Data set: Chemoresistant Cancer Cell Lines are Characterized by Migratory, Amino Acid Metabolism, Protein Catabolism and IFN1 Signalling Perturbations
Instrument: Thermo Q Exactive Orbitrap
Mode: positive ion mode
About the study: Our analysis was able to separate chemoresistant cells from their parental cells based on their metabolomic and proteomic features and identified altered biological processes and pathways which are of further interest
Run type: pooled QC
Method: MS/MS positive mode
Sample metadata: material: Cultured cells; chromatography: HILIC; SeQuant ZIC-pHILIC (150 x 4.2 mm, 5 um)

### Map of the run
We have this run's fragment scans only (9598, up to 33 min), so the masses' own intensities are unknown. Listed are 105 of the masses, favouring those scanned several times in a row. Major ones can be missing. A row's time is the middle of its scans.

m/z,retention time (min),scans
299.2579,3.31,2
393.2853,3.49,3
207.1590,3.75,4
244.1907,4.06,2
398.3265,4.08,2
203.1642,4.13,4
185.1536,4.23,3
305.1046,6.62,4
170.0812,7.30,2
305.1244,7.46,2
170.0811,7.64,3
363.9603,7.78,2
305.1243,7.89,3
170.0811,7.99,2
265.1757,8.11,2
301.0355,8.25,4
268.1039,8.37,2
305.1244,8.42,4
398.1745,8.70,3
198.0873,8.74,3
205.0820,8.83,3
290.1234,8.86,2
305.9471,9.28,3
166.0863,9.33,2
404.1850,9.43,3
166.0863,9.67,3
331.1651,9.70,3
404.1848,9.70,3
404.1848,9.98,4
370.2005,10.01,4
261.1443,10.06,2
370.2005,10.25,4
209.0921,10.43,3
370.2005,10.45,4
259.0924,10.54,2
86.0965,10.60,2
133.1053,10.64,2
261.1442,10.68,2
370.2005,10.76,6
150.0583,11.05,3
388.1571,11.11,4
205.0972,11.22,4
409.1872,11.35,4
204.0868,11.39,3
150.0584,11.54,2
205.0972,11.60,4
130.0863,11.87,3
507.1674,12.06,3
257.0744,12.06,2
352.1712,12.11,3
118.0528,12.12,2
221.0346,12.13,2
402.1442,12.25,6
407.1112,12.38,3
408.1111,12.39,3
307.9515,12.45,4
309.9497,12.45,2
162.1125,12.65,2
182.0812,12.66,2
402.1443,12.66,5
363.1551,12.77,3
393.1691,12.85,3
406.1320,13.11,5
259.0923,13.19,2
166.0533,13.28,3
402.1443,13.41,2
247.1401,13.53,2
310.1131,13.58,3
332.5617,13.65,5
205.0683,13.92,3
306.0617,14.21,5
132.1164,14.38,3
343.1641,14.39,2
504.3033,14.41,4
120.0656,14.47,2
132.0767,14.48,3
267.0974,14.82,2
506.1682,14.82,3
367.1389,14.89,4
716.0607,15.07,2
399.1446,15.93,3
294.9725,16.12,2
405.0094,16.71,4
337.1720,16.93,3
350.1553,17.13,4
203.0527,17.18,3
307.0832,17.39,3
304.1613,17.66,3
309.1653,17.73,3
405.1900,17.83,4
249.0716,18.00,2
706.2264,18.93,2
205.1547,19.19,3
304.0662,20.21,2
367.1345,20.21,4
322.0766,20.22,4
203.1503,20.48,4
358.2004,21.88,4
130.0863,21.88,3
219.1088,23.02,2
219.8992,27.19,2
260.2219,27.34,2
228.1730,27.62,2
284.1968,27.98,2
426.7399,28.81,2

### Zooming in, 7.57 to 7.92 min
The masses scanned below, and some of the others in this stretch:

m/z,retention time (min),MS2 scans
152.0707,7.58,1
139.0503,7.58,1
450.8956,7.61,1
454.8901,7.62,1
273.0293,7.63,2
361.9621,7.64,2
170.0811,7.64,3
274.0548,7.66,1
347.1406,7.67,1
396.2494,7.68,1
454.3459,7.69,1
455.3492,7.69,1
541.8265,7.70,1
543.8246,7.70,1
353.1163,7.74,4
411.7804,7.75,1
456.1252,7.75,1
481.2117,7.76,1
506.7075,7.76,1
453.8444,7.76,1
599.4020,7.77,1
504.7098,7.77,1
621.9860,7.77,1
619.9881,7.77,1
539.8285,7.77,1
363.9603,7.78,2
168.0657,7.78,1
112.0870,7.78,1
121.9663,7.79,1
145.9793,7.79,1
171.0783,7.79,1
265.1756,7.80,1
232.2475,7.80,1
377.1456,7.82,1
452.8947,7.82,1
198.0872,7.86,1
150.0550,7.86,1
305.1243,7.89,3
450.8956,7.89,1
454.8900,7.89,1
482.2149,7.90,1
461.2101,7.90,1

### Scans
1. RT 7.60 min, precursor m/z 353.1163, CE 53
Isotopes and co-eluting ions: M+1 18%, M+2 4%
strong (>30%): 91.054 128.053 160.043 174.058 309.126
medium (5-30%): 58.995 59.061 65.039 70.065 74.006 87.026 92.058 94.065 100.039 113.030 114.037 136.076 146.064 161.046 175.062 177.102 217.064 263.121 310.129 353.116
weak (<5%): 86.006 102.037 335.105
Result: [M+H]+ of C16H20N2O5S; best candidate, uncertain: Benzylpenicilloic acid, CC1(C)SC(C(NC(=O)Cc2ccccc2)C(=O)O)NC1C(=O)O. Confidence 0.69.
Candidates for C16H20N2O5S [M+H]+, with the chance of each: Benzylpenicilloic acid, CC1(C)SC(C(NC(=O)Cc2ccccc2)C(=O)O)NC1C(=O)O, p=0.69; CC1(C)C(C(=O)O)N2C(=O)C(NC(=O)Cc3ccccc3)C2[SH]1O, p=0.07; other, p=0.24
Assigned peaks: m/z 58.995 C2H3S+; m/z 59.061 C2H7N2+; m/z 65.039 C5H5+; m/z 70.065 C4H8N+; m/z 74.006 C2H4NS+; m/z 86.006 C3H4NS+; m/z 87.026 C4H7S+; m/z 91.054 C7H7+; m/z 94.065 C6H8N+; m/z 100.039 C4H6NO2+; m/z 102.037 C4H8NS+; m/z 114.037 C5H8NS+; m/z 128.053 C6H10NS+; m/z 136.076 C8H10NO+; m/z 146.064 C6H12NOS+; m/z 160.043 C6H10NO2S+; m/z 174.058 C7H12NO2S+; m/z 177.102 C10H13N2O+; m/z 217.064 C8H13N2O3S+; m/z 263.121 C14H19N2OS+; m/z 309.126 C15H21N2O3S+; m/z 335.105 C16H19N2O4S+; m/z 353.116 C16H21N2O5S+ precursor

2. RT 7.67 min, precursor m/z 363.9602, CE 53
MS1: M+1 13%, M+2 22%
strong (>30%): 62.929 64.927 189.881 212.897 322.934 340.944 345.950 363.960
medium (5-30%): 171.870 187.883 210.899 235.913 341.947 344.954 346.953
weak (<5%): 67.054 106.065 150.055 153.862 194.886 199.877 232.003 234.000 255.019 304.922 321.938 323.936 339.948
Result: Likely inorganic or metal-containing ion. Confidence 0.80.

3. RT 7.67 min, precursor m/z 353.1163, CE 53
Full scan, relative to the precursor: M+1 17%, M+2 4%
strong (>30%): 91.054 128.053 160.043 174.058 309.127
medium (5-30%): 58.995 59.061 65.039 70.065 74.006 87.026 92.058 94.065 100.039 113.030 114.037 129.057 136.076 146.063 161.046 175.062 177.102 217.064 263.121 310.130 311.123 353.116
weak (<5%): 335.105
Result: [M+H]+ of C16H20N2O5S; best candidate, uncertain: Benzylpenicilloic acid, CC1(C)SC(C(NC(=O)Cc2ccccc2)C(=O)O)NC1C(=O)O. Confidence 0.69. Likely class: Carboxylic acids and derivatives.
Candidates for C16H20N2O5S [M+H]+, with the chance of each: Benzylpenicilloic acid, CC1(C)SC(C(NC(=O)Cc2ccccc2)C(=O)O)NC1C(=O)O, p=0.69; CC1(C)C(C(=O)O)N2C(=O)C(NC(=O)Cc3ccccc3)C2[SH]1O, p=0.07; other, p=0.24
Assigned peaks: m/z 58.995 C2H3S+; m/z 59.061 C2H7N2+; m/z 65.039 C5H5+; m/z 70.065 C4H8N+; m/z 74.006 C2H4NS+; m/z 87.026 C4H7S+; m/z 91.054 C7H7+; m/z 94.065 C6H8N+; m/z 100.039 C4H6NO2+; m/z 114.037 C5H8NS+; m/z 128.053 C6H10NS+; m/z 136.076 C8H10NO+; m/z 146.063 C6H12NOS+; m/z 160.043 C6H10NO2S+; m/z 174.058 C7H12NO2S+; m/z 177.102 C10H13N2O+; m/z 217.064 C8H13N2O3S+; m/z 263.121 C14H19N2OS+; m/z 309.127 C15H21N2O3S+; m/z 335.105 C16H19N2O4S+; m/z 353.116 C16H21N2O5S+ precursor

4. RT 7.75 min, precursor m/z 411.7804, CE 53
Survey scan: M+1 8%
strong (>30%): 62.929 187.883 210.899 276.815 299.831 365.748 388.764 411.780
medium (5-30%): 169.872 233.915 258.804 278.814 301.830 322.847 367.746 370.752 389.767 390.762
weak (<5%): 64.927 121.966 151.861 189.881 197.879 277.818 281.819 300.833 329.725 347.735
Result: Likely inorganic or metal-containing ion. Confidence 0.80.

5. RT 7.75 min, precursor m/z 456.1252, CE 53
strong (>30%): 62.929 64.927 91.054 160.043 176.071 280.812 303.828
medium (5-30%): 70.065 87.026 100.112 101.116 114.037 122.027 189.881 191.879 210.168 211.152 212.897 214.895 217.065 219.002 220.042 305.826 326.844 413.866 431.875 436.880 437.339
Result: C19H26N3O6S2+; most likely C19H25N3O6S2 as [M+H]+. No structure assigned. The spectrum may be mixed.

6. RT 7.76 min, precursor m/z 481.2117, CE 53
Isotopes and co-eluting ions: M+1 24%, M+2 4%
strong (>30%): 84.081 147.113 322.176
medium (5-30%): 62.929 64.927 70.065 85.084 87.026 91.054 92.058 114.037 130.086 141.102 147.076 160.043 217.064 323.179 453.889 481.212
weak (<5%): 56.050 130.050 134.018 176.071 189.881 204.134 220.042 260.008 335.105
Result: [M+H]+ of C22H32N4O6S; a weak lead is penicilloyl polylysine, CC1(C)SC(C(NC(=O)Cc2ccccc2)C(=O)NCCCCC(N)C(=O)O)NC1C(=O)O or something close to it. Confidence 0.52. Likely class: Carboxylic acids and derivatives.
Candidates for C22H32N4O6S [M+H]+, with the chance of each: penicilloyl polylysine, CC1(C)SC(C(NC(=O)Cc2ccccc2)C(=O)NCCCCC(N)C(=O)O)NC1C(=O)O, p=0.31; other, p=0.69
Assigned peaks: m/z 70.065 C4H8N+; m/z 84.081 C5H10N+; m/z 87.026 C4H7S+; m/z 91.054 C7H7+; m/z 114.037 C5H8NS+; m/z 130.050 C5H8NO3+; m/z 130.086 C6H12NO2+; m/z 141.102 C7H13N2O+; m/z 147.076 C5H11N2O3+; m/z 147.113 C6H15N2O2+; m/z 160.043 C6H10NO2S+; m/z 176.071 C10H10NO2+; m/z 204.134 C8H18N3O3+; m/z 322.176 C16H24N3O4+; m/z 481.212 C22H33N4O6S+ precursor

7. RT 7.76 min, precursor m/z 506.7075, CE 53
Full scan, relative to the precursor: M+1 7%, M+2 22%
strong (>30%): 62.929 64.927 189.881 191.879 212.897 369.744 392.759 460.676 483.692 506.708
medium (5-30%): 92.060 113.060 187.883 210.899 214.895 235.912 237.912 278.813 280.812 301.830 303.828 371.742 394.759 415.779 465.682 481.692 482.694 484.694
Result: Likely inorganic or metal-containing ion. Confidence 0.80.

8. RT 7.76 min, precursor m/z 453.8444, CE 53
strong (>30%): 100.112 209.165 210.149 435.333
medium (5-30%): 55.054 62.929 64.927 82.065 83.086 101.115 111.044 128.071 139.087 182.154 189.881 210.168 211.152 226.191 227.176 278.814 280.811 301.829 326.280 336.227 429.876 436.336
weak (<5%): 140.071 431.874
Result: Small ions: 139.087 C7H11N2O+, 128.071 C6H10NO2+, 111.044 C6H7O2+, 100.112 C6H14N+, 83.086 C6H11+, 82.065 C5H8N+, 55.054 C4H7+. Formula: undetermined. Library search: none. The spectrum may be mixed.

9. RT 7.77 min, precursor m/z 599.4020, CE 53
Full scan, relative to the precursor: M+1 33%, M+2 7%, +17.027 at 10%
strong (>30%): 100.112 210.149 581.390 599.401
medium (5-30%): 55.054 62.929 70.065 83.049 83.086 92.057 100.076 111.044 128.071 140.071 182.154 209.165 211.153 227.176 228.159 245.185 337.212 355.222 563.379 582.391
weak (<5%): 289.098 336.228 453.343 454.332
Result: Small ions: 140.071 C7H10NO2+, 128.071 C6H10NO2+, 111.044 C6H7O2+, 100.112 C6H14N+, 100.076 C5H10NO+, 83.086 C6H11+, 83.049 C5H7O+, 70.065 C4H8N+, 55.054 C4H7+. Tentative formulas, best first: C30H55N4O8+ 0.15. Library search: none.

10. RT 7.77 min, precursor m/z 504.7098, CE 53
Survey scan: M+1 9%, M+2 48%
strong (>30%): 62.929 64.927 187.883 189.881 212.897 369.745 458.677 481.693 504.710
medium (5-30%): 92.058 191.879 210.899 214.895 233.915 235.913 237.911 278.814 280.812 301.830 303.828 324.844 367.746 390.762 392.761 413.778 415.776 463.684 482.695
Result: Likely inorganic or metal-containing ion. Confidence 0.80.

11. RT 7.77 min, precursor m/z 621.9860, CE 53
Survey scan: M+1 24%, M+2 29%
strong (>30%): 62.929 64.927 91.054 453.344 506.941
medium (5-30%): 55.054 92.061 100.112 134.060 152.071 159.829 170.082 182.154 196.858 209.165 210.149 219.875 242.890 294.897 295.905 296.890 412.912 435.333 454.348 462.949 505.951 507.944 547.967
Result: Small ions: 170.082 C8H12NO3+, 152.071 C8H10NO2+, 100.112 C6H14N+, 91.054 C7H7+, 55.054 C4H7+. Formula: undetermined. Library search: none.

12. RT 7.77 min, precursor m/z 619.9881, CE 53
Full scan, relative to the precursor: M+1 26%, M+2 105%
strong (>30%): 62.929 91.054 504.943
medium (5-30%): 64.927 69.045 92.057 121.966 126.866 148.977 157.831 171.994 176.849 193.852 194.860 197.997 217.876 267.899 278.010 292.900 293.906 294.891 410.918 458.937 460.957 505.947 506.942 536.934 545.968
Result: Likely inorganic or metal-containing ion. Confidence 0.80.

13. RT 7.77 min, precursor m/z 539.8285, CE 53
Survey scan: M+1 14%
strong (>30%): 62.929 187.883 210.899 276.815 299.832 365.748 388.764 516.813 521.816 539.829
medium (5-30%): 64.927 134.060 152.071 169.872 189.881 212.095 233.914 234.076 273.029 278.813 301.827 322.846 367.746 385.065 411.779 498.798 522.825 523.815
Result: Likely inorganic or metal-containing ion. Confidence 0.65.

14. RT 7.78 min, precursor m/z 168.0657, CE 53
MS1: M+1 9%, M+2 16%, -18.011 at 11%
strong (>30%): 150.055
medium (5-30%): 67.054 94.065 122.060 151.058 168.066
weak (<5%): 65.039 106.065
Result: C8H10NO3+; most likely C8H9NO3 as [M+H]+. No structure assigned. Confidence 0.99. Likely class: Pyridines and derivatives.
Candidates for C8H9NO3 [M+H]+, with the chance of each: Pyridoxal, Cc1ncc(CO)c(C=O)c1O, p=0.15; other, p=0.85
Assigned peaks: m/z 67.054 C5H7+; m/z 94.065 C6H8N+; m/z 122.060 C7H8NO+; m/z 150.055 C8H8NO2+; m/z 168.066 C8H10NO3+ precursor

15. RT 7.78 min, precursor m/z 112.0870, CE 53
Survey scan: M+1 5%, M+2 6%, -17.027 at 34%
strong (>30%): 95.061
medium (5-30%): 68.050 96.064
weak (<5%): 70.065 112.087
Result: Composition C5H10N3+; not identified further. Confidence 1.00.
Assigned peaks: m/z 68.050 C4H6N+; m/z 95.061 C5H7N2+; m/z 112.087 C5H10N3+ precursor

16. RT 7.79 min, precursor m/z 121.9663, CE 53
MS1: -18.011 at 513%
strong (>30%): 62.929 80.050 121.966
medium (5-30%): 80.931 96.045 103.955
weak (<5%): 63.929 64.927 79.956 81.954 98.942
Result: Likely inorganic or metal-containing ion. Confidence 0.80.

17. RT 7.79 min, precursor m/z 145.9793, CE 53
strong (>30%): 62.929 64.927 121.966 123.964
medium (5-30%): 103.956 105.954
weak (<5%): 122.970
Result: Likely inorganic or metal-containing ion. Confidence 0.80. The spectrum may be mixed.

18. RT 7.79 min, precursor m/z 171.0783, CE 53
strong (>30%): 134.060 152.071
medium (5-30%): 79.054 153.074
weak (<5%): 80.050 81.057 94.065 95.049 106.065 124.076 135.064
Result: Small ions: 79.054 C6H7+. Formula: undetermined. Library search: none. The spectrum may be mixed.

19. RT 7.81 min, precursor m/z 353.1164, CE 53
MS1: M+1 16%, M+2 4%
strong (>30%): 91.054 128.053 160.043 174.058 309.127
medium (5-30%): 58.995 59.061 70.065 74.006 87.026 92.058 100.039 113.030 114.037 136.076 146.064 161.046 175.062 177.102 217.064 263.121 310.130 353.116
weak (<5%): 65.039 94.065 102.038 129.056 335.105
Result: [M+H]+ of C16H20N2O5S; best candidate, uncertain: Benzylpenicilloic acid, CC1(C)SC(C(NC(=O)Cc2ccccc2)C(=O)O)NC1C(=O)O. Confidence 0.69. Likely class: Carboxylic acids and derivatives.
Candidates for C16H20N2O5S [M+H]+, with the chance of each: Benzylpenicilloic acid, CC1(C)SC(C(NC(=O)Cc2ccccc2)C(=O)O)NC1C(=O)O, p=0.69; CC1(C)C(C(=O)O)N2C(=O)C(NC(=O)Cc3ccccc3)C2[SH]1O, p=0.07; other, p=0.24
Assigned peaks: m/z 58.995 C2H3S+; m/z 59.061 C2H7N2+; m/z 65.039 C5H5+; m/z 70.065 C4H8N+; m/z 74.006 C2H4NS+; m/z 87.026 C4H7S+; m/z 91.054 C7H7+; m/z 94.065 C6H8N+; m/z 100.039 C4H6NO2+; m/z 102.038 C4H8NS+; m/z 114.037 C5H8NS+; m/z 128.053 C6H10NS+; m/z 136.076 C8H10NO+; m/z 146.064 C6H12NOS+; m/z 160.043 C6H10NO2S+; m/z 174.058 C7H12NO2S+; m/z 177.102 C10H13N2O+; m/z 217.064 C8H13N2O3S+; m/z 263.121 C14H19N2OS+; m/z 309.127 C15H21N2O3S+; m/z 335.105 C16H19N2O4S+; m/z 353.116 C16H21N2O5S+ precursor

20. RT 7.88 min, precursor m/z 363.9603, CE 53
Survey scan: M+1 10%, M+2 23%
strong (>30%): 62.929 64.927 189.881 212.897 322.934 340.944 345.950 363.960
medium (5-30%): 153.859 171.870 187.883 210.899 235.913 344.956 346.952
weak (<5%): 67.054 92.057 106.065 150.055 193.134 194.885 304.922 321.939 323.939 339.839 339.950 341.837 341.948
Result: Likely inorganic or metal-containing ion. Confidence 0.80.

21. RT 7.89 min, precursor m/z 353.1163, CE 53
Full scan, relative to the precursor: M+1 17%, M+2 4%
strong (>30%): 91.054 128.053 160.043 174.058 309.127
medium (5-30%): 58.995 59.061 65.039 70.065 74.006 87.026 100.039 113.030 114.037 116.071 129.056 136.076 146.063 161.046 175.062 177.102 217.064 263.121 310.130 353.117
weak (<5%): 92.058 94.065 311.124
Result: [M+H]+ of C16H20N2O5S; best candidate, uncertain: Benzylpenicilloic acid, CC1(C)SC(C(NC(=O)Cc2ccccc2)C(=O)O)NC1C(=O)O. Confidence 0.69. Likely class: Carboxylic acids and derivatives.
Candidates for C16H20N2O5S [M+H]+, with the chance of each: Benzylpenicilloic acid, CC1(C)SC(C(NC(=O)Cc2ccccc2)C(=O)O)NC1C(=O)O, p=0.69; CC1(C)C(C(=O)O)N2C(=O)C(NC(=O)Cc3ccccc3)C2[SH]1O, p=0.07; other, p=0.24
Assigned peaks: m/z 58.995 C2H3S+; m/z 59.061 C2H7N2+; m/z 65.039 C5H5+; m/z 70.065 C4H8N+; m/z 74.006 C2H4NS+; m/z 87.026 C4H7S+; m/z 91.054 C7H7+; m/z 94.065 C6H8N+; m/z 100.039 C4H6NO2+; m/z 114.037 C5H8NS+; m/z 116.071 C5H10NO2+; m/z 128.053 C6H10NS+; m/z 136.076 C8H10NO+; m/z 146.063 C6H12NOS+; m/z 160.043 C6H10NO2S+; m/z 174.058 C7H12NO2S+; m/z 177.102 C10H13N2O+; m/z 217.064 C8H13N2O3S+; m/z 263.121 C14H19N2OS+; m/z 309.127 C15H21N2O3S+; m/z 353.117 C16H21N2O5S+ precursor

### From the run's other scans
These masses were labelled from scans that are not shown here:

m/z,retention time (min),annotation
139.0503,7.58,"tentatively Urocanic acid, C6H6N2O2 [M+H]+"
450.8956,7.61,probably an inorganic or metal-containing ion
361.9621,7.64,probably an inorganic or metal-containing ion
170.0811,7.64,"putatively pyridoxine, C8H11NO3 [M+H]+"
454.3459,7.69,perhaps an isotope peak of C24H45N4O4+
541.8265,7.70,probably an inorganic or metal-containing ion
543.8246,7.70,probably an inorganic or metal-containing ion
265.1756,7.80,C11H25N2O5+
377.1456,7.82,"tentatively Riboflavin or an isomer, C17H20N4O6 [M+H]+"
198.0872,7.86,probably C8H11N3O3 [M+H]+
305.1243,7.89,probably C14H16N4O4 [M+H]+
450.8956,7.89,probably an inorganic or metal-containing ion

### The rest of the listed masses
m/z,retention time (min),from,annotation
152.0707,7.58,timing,probably [M+H-H2O]+ of the molecule that gives 170.0811 (putatively pyridoxine)
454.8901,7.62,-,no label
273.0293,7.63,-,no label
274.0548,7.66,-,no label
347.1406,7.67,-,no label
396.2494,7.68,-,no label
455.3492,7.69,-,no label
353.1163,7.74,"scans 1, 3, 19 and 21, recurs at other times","tentatively Benzylpenicilloic acid, C16H20N2O5S [M+H]+ (perhaps background, or a peak's tail)"
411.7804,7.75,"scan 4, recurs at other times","probably an inorganic or metal-containing ion (perhaps background, or a peak's tail)"
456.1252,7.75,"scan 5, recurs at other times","probably C19H25N3O6S2 [M+H]+ (the spectrum may be mixed) (perhaps background, or a peak's tail)"
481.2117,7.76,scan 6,"tentatively penicilloyl polylysine or an isomer, C22H32N4O6S [M+H]+"
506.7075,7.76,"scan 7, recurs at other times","probably an inorganic or metal-containing ion (perhaps background, or a peak's tail)"
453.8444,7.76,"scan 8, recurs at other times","no label (perhaps background, or a peak's tail)"
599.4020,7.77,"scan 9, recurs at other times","no label (perhaps background, or a peak's tail)"
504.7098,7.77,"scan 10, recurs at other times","probably an inorganic or metal-containing ion (perhaps background, or a peak's tail)"
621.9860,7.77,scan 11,no label
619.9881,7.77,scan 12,probably an inorganic or metal-containing ion
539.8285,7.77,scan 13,probably an inorganic or metal-containing ion
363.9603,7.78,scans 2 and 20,probably an inorganic or metal-containing ion
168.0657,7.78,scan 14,probably C8H9NO3 [M+H]+
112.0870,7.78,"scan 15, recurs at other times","C5H10N3+ (perhaps background, or a peak's tail)"
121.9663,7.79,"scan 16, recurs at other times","probably an inorganic or metal-containing ion (perhaps background, or a peak's tail)"
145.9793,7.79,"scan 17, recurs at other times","probably an inorganic or metal-containing ion (perhaps background, or a peak's tail)"
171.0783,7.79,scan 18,no label
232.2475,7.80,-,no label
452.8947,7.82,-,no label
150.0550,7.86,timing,probably [M+H-H2O]+ of the molecule that gives 168.0657 (C8H9NO3)
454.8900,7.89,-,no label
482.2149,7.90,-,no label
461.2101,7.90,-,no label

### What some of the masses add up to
- At 7.64 min, 2 masses probably come from one molecule, putatively pyridoxine (C8H11NO3): 170.0811 [M+H]+ and 152.0707 [M+H-H2O]+.
- At 7.78 min, 2 masses probably come from one molecule, C8H9NO3: 168.0657 [M+H]+ and 150.0550 [M+H-H2O]+.